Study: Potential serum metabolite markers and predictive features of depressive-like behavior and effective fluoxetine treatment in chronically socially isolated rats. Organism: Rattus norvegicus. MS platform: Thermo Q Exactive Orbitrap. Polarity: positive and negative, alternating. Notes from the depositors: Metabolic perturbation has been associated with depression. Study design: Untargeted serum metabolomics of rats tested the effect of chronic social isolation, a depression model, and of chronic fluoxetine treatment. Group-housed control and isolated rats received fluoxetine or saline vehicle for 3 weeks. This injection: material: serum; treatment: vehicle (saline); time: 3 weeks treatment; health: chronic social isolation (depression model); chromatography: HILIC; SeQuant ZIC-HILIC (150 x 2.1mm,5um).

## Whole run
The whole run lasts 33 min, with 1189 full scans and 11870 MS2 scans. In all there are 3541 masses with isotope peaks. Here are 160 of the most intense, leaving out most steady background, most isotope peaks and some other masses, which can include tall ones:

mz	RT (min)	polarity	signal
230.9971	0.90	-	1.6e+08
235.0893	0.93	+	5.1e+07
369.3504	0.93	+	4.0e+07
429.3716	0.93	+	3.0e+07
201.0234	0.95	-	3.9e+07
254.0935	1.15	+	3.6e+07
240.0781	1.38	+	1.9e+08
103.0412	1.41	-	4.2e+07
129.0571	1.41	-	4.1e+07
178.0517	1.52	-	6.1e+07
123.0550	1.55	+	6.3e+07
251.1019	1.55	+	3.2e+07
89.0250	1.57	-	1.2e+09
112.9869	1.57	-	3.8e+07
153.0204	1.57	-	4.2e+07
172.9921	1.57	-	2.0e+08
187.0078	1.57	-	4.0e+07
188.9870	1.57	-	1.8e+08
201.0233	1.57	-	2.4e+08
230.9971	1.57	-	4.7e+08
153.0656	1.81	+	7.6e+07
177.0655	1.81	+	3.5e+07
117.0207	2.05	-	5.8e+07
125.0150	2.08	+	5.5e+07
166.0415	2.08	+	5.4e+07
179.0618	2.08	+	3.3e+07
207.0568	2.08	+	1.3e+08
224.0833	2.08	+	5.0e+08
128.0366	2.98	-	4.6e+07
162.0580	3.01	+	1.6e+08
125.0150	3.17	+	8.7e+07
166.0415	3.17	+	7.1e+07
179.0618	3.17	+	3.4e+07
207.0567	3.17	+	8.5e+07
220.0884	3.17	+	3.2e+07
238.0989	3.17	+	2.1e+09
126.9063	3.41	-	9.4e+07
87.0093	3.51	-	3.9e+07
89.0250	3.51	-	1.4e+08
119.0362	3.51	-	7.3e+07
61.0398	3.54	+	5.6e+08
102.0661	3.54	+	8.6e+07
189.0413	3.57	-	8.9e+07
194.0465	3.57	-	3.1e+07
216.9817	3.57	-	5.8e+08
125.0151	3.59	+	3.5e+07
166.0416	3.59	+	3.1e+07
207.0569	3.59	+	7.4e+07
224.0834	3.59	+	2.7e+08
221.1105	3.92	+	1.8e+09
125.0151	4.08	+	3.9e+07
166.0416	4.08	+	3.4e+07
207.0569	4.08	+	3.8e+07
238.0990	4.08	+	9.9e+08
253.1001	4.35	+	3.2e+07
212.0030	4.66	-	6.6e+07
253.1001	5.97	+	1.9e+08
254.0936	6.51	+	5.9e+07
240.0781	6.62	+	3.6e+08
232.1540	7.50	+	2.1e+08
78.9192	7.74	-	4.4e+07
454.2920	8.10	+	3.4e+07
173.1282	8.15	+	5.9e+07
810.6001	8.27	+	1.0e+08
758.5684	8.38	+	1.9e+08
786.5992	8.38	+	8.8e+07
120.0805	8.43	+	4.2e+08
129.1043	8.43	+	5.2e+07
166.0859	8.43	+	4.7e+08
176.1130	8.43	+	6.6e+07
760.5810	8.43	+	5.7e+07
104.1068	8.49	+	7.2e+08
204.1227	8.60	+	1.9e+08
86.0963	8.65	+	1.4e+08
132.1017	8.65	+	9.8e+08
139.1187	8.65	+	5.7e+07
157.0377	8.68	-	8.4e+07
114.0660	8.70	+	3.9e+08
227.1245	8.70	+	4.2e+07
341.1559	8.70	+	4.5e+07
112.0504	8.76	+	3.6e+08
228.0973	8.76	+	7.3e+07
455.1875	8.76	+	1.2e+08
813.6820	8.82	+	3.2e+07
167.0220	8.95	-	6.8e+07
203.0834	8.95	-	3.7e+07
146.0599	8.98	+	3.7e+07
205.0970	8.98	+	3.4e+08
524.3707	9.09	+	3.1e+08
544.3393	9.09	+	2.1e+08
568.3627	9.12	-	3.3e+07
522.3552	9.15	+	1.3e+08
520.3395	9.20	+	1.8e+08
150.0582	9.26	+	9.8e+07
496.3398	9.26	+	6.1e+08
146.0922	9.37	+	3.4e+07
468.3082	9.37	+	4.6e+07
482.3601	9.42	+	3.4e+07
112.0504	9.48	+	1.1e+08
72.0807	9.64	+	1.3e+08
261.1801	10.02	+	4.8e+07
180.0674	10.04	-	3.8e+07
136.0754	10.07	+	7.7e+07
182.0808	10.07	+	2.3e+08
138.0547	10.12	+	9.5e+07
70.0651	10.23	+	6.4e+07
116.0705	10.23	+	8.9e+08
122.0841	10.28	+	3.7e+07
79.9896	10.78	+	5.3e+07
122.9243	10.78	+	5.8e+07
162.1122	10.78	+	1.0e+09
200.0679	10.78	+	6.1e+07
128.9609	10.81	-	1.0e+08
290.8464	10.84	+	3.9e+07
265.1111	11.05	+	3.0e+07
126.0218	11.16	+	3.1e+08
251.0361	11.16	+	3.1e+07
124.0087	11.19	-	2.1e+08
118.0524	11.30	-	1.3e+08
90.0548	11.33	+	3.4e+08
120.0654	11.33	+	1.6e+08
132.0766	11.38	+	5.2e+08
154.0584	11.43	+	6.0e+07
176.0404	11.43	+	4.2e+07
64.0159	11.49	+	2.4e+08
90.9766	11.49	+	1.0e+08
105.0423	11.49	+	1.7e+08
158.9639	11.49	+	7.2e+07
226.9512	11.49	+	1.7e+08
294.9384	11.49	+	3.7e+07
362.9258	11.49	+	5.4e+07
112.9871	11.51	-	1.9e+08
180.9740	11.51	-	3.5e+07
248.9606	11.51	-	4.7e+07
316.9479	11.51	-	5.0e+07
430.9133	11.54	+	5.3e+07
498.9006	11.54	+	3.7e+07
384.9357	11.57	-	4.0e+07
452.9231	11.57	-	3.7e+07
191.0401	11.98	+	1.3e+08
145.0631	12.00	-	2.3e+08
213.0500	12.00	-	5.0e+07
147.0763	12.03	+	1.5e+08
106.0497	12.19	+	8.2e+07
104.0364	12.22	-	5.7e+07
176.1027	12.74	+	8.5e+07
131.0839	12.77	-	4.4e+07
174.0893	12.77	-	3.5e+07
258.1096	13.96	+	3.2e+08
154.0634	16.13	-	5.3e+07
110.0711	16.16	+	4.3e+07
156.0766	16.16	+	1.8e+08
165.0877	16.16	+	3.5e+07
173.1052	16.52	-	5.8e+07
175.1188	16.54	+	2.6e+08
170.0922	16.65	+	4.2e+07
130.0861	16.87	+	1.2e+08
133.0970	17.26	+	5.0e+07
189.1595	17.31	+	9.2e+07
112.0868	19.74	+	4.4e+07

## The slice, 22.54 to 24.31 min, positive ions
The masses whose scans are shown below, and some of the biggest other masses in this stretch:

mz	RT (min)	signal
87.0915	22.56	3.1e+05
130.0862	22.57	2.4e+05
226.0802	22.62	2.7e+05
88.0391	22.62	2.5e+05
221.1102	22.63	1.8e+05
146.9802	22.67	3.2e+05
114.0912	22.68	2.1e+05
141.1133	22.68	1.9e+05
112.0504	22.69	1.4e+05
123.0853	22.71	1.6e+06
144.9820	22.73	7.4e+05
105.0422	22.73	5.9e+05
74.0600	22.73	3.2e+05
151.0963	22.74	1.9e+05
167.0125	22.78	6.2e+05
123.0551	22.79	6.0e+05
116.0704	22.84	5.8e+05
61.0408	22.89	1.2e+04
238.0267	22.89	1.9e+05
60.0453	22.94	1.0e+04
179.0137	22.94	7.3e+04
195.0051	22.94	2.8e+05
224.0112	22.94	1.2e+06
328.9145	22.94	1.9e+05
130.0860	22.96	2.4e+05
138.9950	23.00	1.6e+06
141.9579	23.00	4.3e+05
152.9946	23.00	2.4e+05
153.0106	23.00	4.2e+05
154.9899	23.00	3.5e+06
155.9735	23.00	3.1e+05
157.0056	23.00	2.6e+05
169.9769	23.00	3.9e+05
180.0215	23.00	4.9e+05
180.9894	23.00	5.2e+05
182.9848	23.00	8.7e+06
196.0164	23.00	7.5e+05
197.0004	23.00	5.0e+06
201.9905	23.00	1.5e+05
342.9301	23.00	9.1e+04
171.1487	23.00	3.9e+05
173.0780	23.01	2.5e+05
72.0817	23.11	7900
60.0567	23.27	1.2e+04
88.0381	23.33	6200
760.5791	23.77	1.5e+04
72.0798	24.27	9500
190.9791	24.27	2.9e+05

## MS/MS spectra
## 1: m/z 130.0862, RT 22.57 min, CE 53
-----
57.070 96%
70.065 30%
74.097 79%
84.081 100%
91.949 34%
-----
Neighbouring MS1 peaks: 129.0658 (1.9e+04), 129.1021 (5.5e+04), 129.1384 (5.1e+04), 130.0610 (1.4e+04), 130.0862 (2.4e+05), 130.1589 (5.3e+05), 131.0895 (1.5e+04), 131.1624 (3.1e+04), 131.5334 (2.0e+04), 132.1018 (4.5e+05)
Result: Composition C6H12NO2+; not identified further. Estimated probability 1.00.
Peak formulas, by exact mass: 84.081 C5H10N+; 74.097 C4H12N+; 70.065 C4H8N+; 57.070 C4H9+
Structure candidates for C6H11NO2 [M+H]+, most likely first: Pipecolic acid, O=C(O)C1CCCCN1 (34%); none of these (66%)

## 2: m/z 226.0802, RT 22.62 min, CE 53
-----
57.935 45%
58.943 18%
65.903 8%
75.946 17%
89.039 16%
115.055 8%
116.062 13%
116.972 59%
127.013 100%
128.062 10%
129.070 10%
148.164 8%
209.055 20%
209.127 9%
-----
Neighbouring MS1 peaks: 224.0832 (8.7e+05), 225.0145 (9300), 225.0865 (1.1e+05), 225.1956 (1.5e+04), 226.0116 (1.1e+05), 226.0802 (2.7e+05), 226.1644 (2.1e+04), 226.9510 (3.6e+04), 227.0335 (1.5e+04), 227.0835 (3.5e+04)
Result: Composition C12H15ClNO+; not identified further. The selected precursor is its M+2 isotope peak.

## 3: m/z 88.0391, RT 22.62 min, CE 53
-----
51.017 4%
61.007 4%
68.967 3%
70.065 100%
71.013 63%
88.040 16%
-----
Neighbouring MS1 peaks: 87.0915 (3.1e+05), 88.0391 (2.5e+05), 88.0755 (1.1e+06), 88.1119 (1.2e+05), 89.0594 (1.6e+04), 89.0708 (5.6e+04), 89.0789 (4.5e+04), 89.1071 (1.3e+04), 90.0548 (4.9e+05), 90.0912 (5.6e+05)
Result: Composition C3H6NO2+; not identified further. The spectrum may be mixed.

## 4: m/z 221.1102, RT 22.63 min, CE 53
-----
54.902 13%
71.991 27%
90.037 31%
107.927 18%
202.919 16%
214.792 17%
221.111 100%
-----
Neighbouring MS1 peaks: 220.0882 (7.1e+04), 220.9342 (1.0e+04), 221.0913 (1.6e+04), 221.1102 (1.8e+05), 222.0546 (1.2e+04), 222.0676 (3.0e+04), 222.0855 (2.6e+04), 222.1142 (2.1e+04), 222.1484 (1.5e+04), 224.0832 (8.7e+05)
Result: Tentatively Xylazine, Cc1cccc(C)c1NC1=NCCCS1 (C12H16N2S, [M+H]+).

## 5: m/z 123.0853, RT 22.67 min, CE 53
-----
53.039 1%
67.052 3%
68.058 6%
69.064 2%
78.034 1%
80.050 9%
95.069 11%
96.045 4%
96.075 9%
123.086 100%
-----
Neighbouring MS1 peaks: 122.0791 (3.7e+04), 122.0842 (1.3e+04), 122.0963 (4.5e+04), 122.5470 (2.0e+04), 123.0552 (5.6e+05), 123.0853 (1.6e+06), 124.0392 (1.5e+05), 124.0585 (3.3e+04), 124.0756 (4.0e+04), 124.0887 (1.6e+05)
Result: Mass differences fit HCN to 96.075.

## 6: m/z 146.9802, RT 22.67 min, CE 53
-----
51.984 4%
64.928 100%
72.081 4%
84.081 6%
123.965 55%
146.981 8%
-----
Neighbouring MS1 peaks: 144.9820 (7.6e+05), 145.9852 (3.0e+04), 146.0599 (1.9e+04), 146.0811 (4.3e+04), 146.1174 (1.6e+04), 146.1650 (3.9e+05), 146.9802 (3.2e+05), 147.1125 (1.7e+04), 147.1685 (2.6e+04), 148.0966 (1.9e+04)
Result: Reads as inorganic or metal-containing ion. Estimated probability 0.65.

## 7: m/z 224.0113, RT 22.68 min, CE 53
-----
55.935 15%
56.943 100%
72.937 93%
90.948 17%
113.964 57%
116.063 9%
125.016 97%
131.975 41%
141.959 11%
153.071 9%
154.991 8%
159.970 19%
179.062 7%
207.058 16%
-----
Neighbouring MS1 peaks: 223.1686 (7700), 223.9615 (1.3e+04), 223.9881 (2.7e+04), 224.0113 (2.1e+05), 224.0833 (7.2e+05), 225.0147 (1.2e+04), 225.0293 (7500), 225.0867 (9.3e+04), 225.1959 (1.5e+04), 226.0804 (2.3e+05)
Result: No annotation. The spectrum may be mixed.

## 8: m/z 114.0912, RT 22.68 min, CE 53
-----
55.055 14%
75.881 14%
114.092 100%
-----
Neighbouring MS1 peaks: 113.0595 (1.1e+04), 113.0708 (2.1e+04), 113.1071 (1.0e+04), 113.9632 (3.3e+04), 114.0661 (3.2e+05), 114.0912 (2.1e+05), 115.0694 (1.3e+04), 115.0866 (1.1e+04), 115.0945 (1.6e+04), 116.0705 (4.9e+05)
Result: Composition C6H12NO+; not identified further. A better scan would help confirm this. Estimated probability 0.98. The spectrum may be mixed.
Peak formulas, by exact mass: 114.092 C6H12NO+ (precursor); 55.055 C4H7+

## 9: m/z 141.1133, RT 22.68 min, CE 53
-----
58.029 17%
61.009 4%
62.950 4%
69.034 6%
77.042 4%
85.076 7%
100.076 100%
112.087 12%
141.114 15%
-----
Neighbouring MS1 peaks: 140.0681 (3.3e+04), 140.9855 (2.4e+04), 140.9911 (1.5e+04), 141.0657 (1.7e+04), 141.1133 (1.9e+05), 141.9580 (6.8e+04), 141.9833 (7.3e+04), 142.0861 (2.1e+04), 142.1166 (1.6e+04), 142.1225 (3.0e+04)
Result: Composition C6H13N4+; not identified further. Some main peaks are unassigned, so the spectrum may be mixed.

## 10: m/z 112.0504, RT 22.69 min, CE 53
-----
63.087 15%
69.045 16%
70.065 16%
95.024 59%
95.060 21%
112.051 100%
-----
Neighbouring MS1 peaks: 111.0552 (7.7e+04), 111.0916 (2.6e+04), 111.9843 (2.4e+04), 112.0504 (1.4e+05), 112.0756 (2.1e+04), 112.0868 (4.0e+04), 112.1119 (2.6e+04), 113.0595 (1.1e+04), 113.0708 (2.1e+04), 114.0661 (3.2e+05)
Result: Tentatively Cytosine, N=c1ccnc(O)[nH]1 or a related isomer (C4H5N3O, [M+H]+). Estimated probability 0.52.
Peak formulas, by exact mass: 112.051 C4H6N3O+ (precursor); 95.024 C4H3N2O+; 69.045 C3H5N2+
Structure candidates for C4H5N3O [M+H]+, most likely first: Cytosine, N=c1ccnc(O)[nH]1 (41%); Imexon, NC1=NC(=O)N2CC12 (4%); none of these (55%)

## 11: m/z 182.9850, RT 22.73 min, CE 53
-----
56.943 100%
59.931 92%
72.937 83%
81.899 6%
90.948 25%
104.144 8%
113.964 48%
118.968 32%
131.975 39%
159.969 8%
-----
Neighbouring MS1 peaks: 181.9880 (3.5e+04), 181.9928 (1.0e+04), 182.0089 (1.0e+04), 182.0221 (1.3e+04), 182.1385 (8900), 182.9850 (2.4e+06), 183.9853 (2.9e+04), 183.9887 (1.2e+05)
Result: Reads as inorganic or metal-containing ion. Estimated probability 0.80.

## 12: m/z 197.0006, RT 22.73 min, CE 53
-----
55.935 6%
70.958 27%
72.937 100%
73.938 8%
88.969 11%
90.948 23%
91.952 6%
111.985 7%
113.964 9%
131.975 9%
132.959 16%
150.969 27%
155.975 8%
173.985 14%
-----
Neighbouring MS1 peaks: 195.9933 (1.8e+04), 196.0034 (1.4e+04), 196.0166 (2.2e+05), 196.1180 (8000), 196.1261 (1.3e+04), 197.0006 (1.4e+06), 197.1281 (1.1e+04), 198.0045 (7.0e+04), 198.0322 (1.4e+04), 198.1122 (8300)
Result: Reads as inorganic or metal-containing ion. Estimated probability 0.80.

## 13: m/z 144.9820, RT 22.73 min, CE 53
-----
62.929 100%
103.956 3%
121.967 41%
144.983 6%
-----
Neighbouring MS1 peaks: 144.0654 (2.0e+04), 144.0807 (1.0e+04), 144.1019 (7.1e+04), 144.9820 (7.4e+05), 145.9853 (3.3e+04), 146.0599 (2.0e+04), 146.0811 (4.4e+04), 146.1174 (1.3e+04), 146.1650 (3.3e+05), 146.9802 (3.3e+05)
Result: Reads as inorganic or metal-containing ion. Estimated probability 0.80.

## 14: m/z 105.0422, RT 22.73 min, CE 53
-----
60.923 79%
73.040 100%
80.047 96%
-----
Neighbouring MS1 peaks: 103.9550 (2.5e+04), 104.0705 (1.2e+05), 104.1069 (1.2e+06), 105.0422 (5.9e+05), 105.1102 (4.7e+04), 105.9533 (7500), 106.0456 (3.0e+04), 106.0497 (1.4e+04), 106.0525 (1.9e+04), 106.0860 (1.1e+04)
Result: Composition C4H6N2Na+; not identified further. Another ion of the same compound would help confirm this.

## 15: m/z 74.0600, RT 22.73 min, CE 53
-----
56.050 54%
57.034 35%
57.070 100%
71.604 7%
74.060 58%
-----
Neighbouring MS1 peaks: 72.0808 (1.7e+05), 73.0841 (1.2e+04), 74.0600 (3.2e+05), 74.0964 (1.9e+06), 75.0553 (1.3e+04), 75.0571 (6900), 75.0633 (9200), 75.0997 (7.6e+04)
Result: Ion C3H8NO+, likely [M+H]+ of C3H7NO; structure open. The spectrum may be mixed.

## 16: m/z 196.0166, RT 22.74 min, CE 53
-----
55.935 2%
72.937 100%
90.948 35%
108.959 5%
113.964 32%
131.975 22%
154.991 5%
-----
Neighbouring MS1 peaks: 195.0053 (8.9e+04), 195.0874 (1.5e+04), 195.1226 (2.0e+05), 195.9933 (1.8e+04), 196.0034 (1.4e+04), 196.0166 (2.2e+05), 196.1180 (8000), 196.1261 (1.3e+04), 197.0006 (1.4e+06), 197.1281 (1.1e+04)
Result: Reads as inorganic or metal-containing ion. Estimated probability 0.80.

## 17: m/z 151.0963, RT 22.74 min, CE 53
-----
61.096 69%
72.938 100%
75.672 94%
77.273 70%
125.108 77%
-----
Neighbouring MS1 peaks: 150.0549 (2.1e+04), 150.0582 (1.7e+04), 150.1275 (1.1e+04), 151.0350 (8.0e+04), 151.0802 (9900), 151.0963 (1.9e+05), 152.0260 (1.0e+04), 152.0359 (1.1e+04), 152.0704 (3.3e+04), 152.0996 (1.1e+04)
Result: Tentative composition C6H15O4+. A better scan would help confirm this. Some main peaks are unassigned, so the spectrum may be mixed.

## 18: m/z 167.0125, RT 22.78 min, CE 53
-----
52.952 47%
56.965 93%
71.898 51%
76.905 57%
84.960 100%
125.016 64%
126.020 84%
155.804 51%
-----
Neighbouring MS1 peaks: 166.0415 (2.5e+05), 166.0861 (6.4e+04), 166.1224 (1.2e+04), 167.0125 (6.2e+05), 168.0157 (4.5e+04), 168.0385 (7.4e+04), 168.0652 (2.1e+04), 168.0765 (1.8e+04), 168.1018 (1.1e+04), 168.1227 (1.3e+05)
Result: Reads as inorganic or metal-containing ion. A better scan would help confirm this. Estimated probability 0.78.

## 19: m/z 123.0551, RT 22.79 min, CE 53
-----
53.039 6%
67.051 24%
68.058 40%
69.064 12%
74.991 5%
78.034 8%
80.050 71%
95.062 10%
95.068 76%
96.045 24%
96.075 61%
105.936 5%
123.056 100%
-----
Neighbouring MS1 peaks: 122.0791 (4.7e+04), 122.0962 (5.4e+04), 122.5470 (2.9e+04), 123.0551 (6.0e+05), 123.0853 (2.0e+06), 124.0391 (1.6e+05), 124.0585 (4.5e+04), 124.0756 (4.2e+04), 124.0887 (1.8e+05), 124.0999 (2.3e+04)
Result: Composition C6H7N2O+; not identified further. The spectrum may be mixed.

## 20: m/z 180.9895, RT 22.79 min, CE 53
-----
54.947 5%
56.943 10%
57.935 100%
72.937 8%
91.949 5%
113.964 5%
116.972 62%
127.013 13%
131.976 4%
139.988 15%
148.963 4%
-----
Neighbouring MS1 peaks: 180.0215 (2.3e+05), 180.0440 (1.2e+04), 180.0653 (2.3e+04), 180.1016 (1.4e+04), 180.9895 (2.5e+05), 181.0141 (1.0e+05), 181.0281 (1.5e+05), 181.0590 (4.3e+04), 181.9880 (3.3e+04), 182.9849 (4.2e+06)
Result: Reads as inorganic or metal-containing ion. Estimated probability 0.80. The spectrum may be mixed.

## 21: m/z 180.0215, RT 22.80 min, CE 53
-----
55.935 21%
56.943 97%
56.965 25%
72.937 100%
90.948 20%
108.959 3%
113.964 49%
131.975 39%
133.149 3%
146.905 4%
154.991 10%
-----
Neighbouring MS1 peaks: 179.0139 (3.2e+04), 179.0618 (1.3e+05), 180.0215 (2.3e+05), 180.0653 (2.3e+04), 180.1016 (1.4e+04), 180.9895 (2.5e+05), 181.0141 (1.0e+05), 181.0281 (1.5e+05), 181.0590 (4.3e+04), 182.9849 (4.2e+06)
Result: Reads as inorganic or metal-containing ion. Estimated probability 0.80.

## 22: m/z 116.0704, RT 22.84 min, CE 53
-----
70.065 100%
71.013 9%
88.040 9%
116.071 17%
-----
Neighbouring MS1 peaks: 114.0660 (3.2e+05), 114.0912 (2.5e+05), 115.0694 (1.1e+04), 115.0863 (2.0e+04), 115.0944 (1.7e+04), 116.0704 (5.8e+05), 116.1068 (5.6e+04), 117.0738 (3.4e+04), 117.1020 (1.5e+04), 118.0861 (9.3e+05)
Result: Tentatively Proline, O=C(O)C1CCCN1 (C5H9NO2, [M+H]+). Estimated probability 0.59. Class: Carboxylic acids and derivatives.
Peak formulas, by exact mass: 116.071 C5H10NO2+ (precursor); 88.040 C3H6NO2+; 71.013 C3H3O2+; 70.065 C4H8N+
Structure candidates for C5H9NO2 [M+H]+, most likely first: Proline, O=C(O)C1CCCN1 (59%); none of these (41%)

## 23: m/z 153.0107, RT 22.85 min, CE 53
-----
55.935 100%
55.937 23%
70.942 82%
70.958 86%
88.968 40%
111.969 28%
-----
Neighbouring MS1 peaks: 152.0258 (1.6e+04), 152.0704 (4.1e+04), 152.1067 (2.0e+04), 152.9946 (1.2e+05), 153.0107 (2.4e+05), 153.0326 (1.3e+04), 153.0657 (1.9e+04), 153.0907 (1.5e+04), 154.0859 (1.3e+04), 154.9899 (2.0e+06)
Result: Reads as inorganic or metal-containing ion. Estimated probability 0.80.

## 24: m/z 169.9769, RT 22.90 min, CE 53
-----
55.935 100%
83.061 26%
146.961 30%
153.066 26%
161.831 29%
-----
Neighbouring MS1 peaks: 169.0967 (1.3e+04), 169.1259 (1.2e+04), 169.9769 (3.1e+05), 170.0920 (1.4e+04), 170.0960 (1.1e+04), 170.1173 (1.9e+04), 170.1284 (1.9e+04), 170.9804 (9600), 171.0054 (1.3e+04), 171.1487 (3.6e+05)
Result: Reads as inorganic or metal-containing ion. Estimated probability 0.65.

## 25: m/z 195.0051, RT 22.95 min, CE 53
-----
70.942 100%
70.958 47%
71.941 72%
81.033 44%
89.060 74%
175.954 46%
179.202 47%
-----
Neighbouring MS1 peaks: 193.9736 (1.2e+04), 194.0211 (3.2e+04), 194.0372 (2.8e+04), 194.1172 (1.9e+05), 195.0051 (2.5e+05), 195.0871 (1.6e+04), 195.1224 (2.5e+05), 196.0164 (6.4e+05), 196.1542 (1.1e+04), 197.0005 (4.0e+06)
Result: Reads as inorganic or metal-containing ion. A better scan would help confirm this. Estimated probability 0.78. The spectrum may be mixed.

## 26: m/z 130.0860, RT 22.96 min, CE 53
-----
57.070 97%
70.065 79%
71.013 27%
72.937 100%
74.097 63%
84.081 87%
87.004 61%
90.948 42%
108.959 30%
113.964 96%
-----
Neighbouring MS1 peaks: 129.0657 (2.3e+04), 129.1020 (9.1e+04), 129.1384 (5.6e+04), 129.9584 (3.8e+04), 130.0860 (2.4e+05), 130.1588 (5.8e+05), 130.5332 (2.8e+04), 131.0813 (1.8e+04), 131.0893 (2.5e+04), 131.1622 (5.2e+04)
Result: Ion C6H12NO2+, likely [M+H]+ of C6H11NO2; structure open. Estimated probability 0.72. The spectrum may be mixed.
Peak formulas, by exact mass: 84.081 C5H10N+; 74.097 C4H12N+; 71.013 C3H3O2+; 70.065 C4H8N+; 57.070 C4H9+

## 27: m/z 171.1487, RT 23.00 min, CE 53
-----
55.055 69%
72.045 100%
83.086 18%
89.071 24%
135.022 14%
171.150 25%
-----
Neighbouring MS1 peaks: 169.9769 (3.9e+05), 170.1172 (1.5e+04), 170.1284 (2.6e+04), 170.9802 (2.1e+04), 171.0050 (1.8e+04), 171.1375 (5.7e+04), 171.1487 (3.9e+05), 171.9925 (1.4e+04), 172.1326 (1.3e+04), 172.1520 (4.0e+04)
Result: Tentatively 3-Cyclohexyl-1,1-dimethylurea, CN(C)C(=O)NC1CCCCC1 (C9H18N2O, [M+H]+). Estimated probability 0.52.
Peak formulas, by exact mass: 171.150 C9H19N2O+ (precursor); 89.071 C3H9N2O+; 83.086 C6H11+; 72.045 C3H6NO+; 55.055 C4H7+
Structure candidates for C9H18N2O [M+H]+, most likely first: 3-Cyclohexyl-1,1-dimethylurea, CN(C)C(=O)NC1CCCCC1 (52%); none of these (48%)

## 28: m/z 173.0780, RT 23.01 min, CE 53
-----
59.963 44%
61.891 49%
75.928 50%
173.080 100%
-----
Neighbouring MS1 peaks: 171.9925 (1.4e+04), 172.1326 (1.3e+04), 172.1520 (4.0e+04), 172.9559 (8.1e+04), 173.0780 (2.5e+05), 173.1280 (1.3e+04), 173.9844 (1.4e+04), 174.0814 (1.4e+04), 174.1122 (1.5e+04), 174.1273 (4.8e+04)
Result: Tentative composition C6H14NaO4+. Another ion of the same compound would help confirm this. Some main peaks are unassigned, so the spectrum may be mixed.

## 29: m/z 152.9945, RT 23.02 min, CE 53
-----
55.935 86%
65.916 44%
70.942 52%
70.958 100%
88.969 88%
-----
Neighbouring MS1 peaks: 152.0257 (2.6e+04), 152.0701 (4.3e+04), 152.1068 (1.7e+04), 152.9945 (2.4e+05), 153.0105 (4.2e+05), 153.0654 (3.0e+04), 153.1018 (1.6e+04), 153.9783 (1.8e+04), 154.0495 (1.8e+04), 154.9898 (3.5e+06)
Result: Reads as inorganic or metal-containing ion. Estimated probability 0.65. The spectrum may be mixed.

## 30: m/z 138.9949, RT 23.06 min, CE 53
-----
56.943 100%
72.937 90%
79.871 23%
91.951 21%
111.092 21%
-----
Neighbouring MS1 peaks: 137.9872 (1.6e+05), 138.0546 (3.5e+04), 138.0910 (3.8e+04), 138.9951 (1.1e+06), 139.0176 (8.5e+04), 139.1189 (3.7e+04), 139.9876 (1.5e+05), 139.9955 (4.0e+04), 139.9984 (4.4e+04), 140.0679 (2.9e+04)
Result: Reads as inorganic or metal-containing ion. Estimated probability 0.65.

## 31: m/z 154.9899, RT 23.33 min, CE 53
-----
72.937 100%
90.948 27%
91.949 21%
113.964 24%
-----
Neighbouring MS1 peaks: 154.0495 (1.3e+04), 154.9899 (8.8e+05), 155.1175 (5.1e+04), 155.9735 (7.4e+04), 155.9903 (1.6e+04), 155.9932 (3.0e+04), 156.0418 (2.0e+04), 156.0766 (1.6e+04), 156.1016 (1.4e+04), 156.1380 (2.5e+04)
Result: Reads as inorganic or metal-containing ion. Estimated probability 0.65.

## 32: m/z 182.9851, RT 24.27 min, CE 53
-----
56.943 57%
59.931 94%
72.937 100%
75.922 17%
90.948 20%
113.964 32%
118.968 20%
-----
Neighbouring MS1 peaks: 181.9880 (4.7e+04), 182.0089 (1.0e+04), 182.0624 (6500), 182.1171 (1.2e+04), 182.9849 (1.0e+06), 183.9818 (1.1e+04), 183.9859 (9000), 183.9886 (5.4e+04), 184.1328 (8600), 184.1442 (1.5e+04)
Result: Reads as inorganic or metal-containing ion. Estimated probability 0.80.

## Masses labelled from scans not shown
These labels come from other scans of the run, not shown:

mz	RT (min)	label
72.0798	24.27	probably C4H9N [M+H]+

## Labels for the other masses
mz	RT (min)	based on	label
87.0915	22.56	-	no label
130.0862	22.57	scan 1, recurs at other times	C6H12NO2+ (perhaps background, or a peak's tail)
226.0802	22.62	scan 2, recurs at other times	perhaps an isotope peak of C12H15ClNO+ (perhaps background, or a peak's tail)
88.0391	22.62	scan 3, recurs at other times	probably C3H6NO2+ (the spectrum may be mixed) (perhaps background, or a peak's tail)
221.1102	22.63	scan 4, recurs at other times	tentatively Xylazine, C12H16N2S [M+H]+ (perhaps background, or a peak's tail)
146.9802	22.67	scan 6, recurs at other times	probably an inorganic or metal-containing ion (perhaps background, or a peak's tail)
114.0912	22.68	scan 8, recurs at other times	probably C6H12NO+ (the spectrum may be mixed) (perhaps background, or a peak's tail)
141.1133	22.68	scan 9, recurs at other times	probably C6H13N4+ (the spectrum may be mixed) (perhaps background, or a peak's tail)
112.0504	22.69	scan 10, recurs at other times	tentatively Cytosine or an isomer, C4H5N3O [M+H]+ (perhaps background, or a peak's tail)
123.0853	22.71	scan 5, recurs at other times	no label (perhaps background, or a peak's tail)
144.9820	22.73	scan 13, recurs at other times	probably an inorganic or metal-containing ion (perhaps background, or a peak's tail)
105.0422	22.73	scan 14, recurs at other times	probably C4H6N2Na+ (perhaps background, or a peak's tail)
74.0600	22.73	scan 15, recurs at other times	probably C3H7NO [M+H]+ (the spectrum may be mixed) (perhaps background, or a peak's tail)
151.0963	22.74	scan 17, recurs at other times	tentatively C6H15O4+ (the spectrum may be mixed) (perhaps background, or a peak's tail)
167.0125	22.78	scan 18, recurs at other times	probably an inorganic or metal-containing ion (perhaps background, or a peak's tail)
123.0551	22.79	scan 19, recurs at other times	probably C6H7N2O+ (the spectrum may be mixed) (perhaps background, or a peak's tail)
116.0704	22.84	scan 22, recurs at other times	tentatively Proline, C5H9NO2 [M+H]+ (perhaps background, or a peak's tail)
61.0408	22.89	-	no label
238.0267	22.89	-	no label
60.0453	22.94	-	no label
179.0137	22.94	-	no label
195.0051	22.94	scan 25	probably an inorganic or metal-containing ion
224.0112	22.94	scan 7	no label
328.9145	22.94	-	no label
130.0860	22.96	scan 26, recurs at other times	probably C6H11NO2 [M+H]+ (the spectrum may be mixed) (perhaps background, or a peak's tail)
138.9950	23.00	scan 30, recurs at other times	probably an inorganic or metal-containing ion (perhaps background, or a peak's tail)
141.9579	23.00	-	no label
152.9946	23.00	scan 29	probably an inorganic or metal-containing ion
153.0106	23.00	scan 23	probably an inorganic or metal-containing ion
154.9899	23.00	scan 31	probably an inorganic or metal-containing ion
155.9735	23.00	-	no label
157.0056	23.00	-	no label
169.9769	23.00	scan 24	probably an inorganic or metal-containing ion
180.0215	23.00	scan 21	probably an inorganic or metal-containing ion
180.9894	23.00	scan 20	probably an inorganic or metal-containing ion
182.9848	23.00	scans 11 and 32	probably an inorganic or metal-containing ion
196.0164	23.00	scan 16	probably an inorganic or metal-containing ion
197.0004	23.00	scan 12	probably an inorganic or metal-containing ion
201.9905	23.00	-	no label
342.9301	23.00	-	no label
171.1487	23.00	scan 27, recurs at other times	tentatively 3-Cyclohexyl-1,1-dimethylurea, C9H18N2O [M+H]+ (perhaps background, or a peak's tail)
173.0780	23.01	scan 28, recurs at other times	tentatively C6H14NaO4+ (the spectrum may be mixed) (perhaps background, or a peak's tail)
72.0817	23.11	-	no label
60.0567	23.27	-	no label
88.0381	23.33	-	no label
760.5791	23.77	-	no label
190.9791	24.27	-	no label